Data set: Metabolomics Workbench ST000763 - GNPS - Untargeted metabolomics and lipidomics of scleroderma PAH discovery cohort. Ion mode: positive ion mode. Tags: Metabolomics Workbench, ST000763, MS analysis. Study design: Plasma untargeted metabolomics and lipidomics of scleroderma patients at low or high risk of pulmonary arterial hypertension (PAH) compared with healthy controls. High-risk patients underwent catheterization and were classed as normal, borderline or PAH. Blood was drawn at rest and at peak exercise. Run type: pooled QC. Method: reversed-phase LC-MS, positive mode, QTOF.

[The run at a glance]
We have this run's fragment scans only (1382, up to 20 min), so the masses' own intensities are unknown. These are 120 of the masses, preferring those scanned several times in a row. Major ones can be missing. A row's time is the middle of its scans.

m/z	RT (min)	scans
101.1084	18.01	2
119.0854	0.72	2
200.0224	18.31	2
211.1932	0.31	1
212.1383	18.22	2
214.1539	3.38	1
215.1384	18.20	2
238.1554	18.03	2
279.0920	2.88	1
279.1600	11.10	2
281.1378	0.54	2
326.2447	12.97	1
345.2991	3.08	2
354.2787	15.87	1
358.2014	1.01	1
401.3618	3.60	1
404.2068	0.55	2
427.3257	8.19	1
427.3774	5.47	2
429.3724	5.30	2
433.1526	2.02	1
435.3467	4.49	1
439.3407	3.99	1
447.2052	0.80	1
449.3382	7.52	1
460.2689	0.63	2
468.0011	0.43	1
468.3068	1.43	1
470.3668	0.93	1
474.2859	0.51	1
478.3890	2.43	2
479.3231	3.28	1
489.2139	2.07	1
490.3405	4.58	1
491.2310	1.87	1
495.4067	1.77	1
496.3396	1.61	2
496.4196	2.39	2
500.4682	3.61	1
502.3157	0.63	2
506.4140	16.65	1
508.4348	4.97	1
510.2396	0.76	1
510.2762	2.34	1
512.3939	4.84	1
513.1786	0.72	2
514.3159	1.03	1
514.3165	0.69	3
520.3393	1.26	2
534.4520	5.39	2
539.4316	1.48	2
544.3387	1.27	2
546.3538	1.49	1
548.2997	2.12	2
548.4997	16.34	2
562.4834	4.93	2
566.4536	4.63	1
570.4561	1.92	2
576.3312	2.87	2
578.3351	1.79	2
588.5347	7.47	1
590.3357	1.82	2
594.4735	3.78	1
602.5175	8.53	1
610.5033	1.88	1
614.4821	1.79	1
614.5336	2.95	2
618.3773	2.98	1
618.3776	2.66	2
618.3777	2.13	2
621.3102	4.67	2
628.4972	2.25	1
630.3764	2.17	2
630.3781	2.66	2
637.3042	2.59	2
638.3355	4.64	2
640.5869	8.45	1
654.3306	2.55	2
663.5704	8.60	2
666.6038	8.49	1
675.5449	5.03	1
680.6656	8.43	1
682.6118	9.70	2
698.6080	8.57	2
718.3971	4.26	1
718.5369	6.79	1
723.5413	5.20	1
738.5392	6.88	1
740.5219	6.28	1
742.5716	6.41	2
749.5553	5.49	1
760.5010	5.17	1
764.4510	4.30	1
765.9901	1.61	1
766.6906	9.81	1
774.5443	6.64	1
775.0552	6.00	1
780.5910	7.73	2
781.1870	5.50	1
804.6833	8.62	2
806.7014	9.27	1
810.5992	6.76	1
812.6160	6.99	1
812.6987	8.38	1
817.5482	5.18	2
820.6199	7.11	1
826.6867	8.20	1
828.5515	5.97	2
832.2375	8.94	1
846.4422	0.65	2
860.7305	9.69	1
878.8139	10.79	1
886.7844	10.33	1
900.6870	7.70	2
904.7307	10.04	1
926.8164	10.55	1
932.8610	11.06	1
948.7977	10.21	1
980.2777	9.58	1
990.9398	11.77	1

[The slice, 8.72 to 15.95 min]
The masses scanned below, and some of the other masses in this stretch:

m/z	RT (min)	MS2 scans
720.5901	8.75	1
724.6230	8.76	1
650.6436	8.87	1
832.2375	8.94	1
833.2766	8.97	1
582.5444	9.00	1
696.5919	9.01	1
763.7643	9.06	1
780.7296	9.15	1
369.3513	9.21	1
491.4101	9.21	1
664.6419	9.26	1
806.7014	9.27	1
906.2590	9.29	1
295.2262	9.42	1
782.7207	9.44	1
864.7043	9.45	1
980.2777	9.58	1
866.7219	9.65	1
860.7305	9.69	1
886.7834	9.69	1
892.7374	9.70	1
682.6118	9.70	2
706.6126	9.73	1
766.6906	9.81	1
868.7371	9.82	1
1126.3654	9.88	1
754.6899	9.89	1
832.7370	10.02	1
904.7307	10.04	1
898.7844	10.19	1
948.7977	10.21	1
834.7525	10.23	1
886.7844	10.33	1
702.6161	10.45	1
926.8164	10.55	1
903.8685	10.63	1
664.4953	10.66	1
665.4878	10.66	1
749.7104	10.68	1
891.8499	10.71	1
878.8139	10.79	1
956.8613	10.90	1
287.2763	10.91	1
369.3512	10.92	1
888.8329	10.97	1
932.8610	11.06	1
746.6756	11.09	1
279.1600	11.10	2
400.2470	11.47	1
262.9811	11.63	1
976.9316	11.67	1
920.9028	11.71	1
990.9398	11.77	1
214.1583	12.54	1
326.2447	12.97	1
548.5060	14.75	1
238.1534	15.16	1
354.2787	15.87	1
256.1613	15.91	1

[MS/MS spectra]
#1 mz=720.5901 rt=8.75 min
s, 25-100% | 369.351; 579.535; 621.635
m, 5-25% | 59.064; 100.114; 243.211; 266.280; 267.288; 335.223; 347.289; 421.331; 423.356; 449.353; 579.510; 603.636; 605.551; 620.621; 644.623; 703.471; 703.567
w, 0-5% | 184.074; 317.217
Composition C45H79NNaO4+; not identified further. Another ion of the same compound would help confirm this. Confidence 0.94.
Peak assignments: m/z 243.211 C18H27+; m/z 335.223 C20H31O4+; m/z 579.510 C38H68NaO2+; m/z 703.567 C45H76NaO4+

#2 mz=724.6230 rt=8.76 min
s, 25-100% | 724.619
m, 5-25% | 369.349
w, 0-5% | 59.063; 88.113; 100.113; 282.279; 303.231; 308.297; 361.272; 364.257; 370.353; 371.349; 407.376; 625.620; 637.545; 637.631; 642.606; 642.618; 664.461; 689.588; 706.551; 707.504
Fragments with one fitting formula: 100.113 C6H14N+, 88.113 C5H14N+.

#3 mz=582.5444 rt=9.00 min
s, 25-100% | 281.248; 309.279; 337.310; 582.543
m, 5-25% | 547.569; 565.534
Likely formula C36H68O4 ([M+NH4]+, ion C36H72NO4+). Confidence 0.98.
Peak assignments: m/z 281.248 C18H33O2+; m/z 309.279 C20H37O2+; m/z 337.310 C22H41O2+; m/z 582.543 C36H72NO4+ (precursor)

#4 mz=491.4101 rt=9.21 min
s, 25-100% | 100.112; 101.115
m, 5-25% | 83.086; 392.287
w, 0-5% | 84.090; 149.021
Fragments with one fitting formula: 100.112 C6H14N+, 83.086 C6H11+.

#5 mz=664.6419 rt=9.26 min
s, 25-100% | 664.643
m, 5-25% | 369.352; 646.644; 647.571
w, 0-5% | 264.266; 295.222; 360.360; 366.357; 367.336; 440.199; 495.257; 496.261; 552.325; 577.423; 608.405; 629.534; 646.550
Ranked ion formulas (unconfirmed): C46H82NO+, score 0.14.

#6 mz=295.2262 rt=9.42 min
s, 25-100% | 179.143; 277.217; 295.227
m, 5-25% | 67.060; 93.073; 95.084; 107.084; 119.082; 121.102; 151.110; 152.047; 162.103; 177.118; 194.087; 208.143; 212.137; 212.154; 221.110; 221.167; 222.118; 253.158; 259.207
Likely formula C18H30O3 ([M+H]+, ion C18H31O3+). Confidence 0.90.
Peak assignments: m/z 179.143 C12H19O+; m/z 259.207 C18H27O+; m/z 277.217 C18H29O2+; m/z 295.227 C18H31O3+ (precursor)

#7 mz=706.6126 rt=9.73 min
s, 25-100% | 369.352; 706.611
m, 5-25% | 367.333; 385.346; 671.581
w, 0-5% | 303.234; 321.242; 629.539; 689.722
Lipid CE 20:4;O (C47H76O3, [M+NH4]+); chains and positions are not fixed. Confidence 0.97.
Peak assignments: m/z 321.242 C20H33O3+; m/z 369.352 C27H45+; m/z 385.346 C27H45O+; m/z 671.581 C47H75O2+; m/z 706.611 C47H80NO3+ (precursor)

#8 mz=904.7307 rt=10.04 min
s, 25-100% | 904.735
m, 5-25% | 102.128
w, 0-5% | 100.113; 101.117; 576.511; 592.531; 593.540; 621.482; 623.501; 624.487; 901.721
Tentative composition C56H99NNaO6+. Another ion of the same compound would help confirm this. Confidence 0.84.
Peak assignments: m/z 100.113 C6H14N+; m/z 102.128 C6H16N+; m/z 904.735 C56H99NNaO6+ (precursor)

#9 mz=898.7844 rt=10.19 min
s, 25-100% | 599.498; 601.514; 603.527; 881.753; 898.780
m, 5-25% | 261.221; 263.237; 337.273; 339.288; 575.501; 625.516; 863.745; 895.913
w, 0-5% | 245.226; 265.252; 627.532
Formula only (level 4): ion C57H104NO6+; adduct uncertain.
Peak assignments: m/z 261.221 C18H29O+; m/z 263.237 C18H31O+; m/z 265.252 C18H33O+; m/z 337.273 C21H37O3+; m/z 339.288 C21H39O3+; m/z 575.501 C37H67O4+; m/z 625.516 C41H69O4+; m/z 627.532 C41H71O4+; m/z 863.745 C57H99O5+; m/z 898.780 C57H104NO6+ (precursor)

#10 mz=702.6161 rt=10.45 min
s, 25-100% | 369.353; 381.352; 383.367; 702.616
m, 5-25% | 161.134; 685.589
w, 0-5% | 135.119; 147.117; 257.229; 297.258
CE 21:5, C48H76O2, [M+NH4]+; cholesteryl ester by its class-specific fragments.
Peak assignments: m/z 161.134 C12H17+; m/z 369.353 C27H45+; m/z 381.352 C28H45+; m/z 383.367 C28H47+; m/z 685.589 C48H77O2+; m/z 702.616 C48H80NO2+ (precursor)

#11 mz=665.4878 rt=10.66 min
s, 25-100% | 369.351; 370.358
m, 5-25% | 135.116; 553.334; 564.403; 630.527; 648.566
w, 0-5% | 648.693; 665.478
Fragments with one fitting formula: 135.116 C10H15+. Ranked ion formulas (unconfirmed): C41H65N2O5+, score 0.11.

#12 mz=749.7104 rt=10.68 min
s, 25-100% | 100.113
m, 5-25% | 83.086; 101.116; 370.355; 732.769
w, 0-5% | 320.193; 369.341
Fragments with one fitting formula: 100.113 C6H14N+, 83.086 C6H11+.

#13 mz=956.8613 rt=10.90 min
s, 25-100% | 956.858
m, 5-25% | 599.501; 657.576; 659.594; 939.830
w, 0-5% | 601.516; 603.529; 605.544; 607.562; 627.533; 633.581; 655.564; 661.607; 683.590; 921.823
Precursor ion composition C61H114NO6+; no structure assigned.
Peak assignments: m/z 599.501 C39H67O4+; m/z 627.533 C41H71O4+; m/z 633.581 C41H77O4+; m/z 655.564 C43H75O4+; m/z 921.823 C61H109O5+; m/z 956.858 C61H114NO6+ (precursor)

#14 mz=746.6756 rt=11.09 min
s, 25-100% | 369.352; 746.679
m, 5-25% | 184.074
CE 24:4, C51H84O2, [M+NH4]+; cholesteryl ester by its class-specific fragments. Double-bond position and branching are not determined.
Peak assignments: m/z 369.352 C27H45+; m/z 746.679 C51H88NO2+ (precursor)

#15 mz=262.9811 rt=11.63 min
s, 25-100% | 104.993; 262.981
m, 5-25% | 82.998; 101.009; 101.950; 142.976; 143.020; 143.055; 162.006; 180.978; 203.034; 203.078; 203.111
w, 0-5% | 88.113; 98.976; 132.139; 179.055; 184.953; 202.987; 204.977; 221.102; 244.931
Unassigned.

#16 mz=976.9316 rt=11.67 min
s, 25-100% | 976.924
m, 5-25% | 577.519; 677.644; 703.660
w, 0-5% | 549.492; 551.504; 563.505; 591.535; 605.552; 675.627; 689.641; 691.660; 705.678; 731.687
Likely formula C62H118O6 ([M+NH4]+, ion C62H122NO6+). Confidence 1.00.
Peak assignments: m/z 563.505 C36H67O4+; m/z 577.519 C37H69O4+; m/z 591.535 C38H71O4+; m/z 605.552 C39H73O4+; m/z 675.627 C44H83O4+; m/z 677.644 C44H85O4+; m/z 689.641 C45H85O4+; m/z 703.660 C46H87O4+; m/z 705.678 C46H89O4+; m/z 976.924 C62H122NO6+ (precursor)

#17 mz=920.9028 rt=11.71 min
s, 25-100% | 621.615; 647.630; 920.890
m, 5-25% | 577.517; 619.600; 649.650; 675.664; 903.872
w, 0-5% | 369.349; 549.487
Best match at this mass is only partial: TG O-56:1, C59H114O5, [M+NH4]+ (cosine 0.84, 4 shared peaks).

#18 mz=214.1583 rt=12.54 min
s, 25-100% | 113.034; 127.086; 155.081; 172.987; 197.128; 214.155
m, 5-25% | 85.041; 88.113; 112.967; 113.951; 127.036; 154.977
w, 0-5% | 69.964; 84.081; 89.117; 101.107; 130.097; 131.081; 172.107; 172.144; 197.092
Fragments with one fitting formula: 88.113 C5H14N+, 84.081 C5H10N+.

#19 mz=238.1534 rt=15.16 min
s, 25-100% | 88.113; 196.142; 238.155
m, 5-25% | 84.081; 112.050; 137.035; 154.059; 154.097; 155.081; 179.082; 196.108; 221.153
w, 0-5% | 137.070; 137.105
Mass differences fit C2H2O to 196.142, C3H6 to 196.108. Ranked ion formulas (unconfirmed): C12H20N3O2+, score 0.63. If C12H20N3O2+: fragments: 196.108 C9H14N3O2+, 179.082 C9H11N2O2+, 154.097 C7H12N3O+, 137.035 C6H5N2O2+, 112.050 C4H6N3O+, 88.113 C5H14N+, 84.081 C5H10N+.

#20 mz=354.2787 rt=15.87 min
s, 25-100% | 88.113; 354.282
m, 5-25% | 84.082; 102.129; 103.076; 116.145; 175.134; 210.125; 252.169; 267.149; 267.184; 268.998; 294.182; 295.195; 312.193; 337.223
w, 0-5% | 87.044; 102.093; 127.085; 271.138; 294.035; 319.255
Fragments with one fitting formula: 103.076 C5H11O2+, 102.129 C6H16N+, 87.044 C4H7O2+, 84.082 C5H10N+.

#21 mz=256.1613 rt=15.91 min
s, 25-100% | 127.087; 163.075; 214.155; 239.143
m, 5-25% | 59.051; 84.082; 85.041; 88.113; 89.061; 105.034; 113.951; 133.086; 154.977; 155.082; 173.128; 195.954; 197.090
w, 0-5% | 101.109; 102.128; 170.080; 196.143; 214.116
No confident match or formula.

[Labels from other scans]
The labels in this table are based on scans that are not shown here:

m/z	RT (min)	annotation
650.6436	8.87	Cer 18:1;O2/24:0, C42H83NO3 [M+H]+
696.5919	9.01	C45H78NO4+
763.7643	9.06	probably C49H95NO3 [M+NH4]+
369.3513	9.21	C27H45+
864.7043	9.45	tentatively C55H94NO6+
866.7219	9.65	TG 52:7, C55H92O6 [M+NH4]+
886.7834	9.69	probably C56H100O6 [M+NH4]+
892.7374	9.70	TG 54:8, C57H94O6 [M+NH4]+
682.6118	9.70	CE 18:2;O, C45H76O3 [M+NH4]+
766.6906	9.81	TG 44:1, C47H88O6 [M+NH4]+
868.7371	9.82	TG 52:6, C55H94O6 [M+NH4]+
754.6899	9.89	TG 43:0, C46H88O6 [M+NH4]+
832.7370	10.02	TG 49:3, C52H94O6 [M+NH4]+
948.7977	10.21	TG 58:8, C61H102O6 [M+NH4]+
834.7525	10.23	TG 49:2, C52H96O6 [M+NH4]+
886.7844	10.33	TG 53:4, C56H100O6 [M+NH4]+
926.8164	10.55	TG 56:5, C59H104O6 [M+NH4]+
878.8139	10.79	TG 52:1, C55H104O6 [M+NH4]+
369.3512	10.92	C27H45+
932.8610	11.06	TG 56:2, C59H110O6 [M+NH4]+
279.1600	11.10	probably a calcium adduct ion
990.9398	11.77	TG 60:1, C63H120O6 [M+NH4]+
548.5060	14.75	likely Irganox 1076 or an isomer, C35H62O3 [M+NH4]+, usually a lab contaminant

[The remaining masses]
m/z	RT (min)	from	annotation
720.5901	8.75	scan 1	probably C45H79NNaO4+
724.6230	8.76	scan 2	not assigned
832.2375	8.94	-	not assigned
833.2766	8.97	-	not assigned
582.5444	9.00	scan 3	probably C36H68O4 [M+NH4]+
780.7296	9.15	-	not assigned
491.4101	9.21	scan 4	not assigned
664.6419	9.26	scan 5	not assigned
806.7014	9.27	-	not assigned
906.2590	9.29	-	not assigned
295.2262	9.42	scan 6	probably C18H30O3 [M+H]+
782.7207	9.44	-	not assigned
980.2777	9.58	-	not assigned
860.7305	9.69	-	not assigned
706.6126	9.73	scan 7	CE 20:4;O, C47H76O3 [M+NH4]+
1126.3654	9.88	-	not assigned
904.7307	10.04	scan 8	tentatively C56H99NNaO6+
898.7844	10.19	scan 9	C57H104NO6+
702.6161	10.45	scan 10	CE 21:5, C48H76O2 [M+NH4]+
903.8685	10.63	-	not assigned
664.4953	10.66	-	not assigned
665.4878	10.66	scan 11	not assigned
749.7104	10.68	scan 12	not assigned
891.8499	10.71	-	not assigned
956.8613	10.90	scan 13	C61H114NO6+
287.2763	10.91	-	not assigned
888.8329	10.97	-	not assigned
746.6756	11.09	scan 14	CE 24:4, C51H84O2 [M+NH4]+
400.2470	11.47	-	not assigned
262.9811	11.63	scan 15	not assigned
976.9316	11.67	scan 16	probably C62H118O6 [M+NH4]+
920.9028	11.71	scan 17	not assigned
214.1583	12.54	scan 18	not assigned
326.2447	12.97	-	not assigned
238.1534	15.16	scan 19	not assigned
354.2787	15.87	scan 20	not assigned
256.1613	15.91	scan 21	not assigned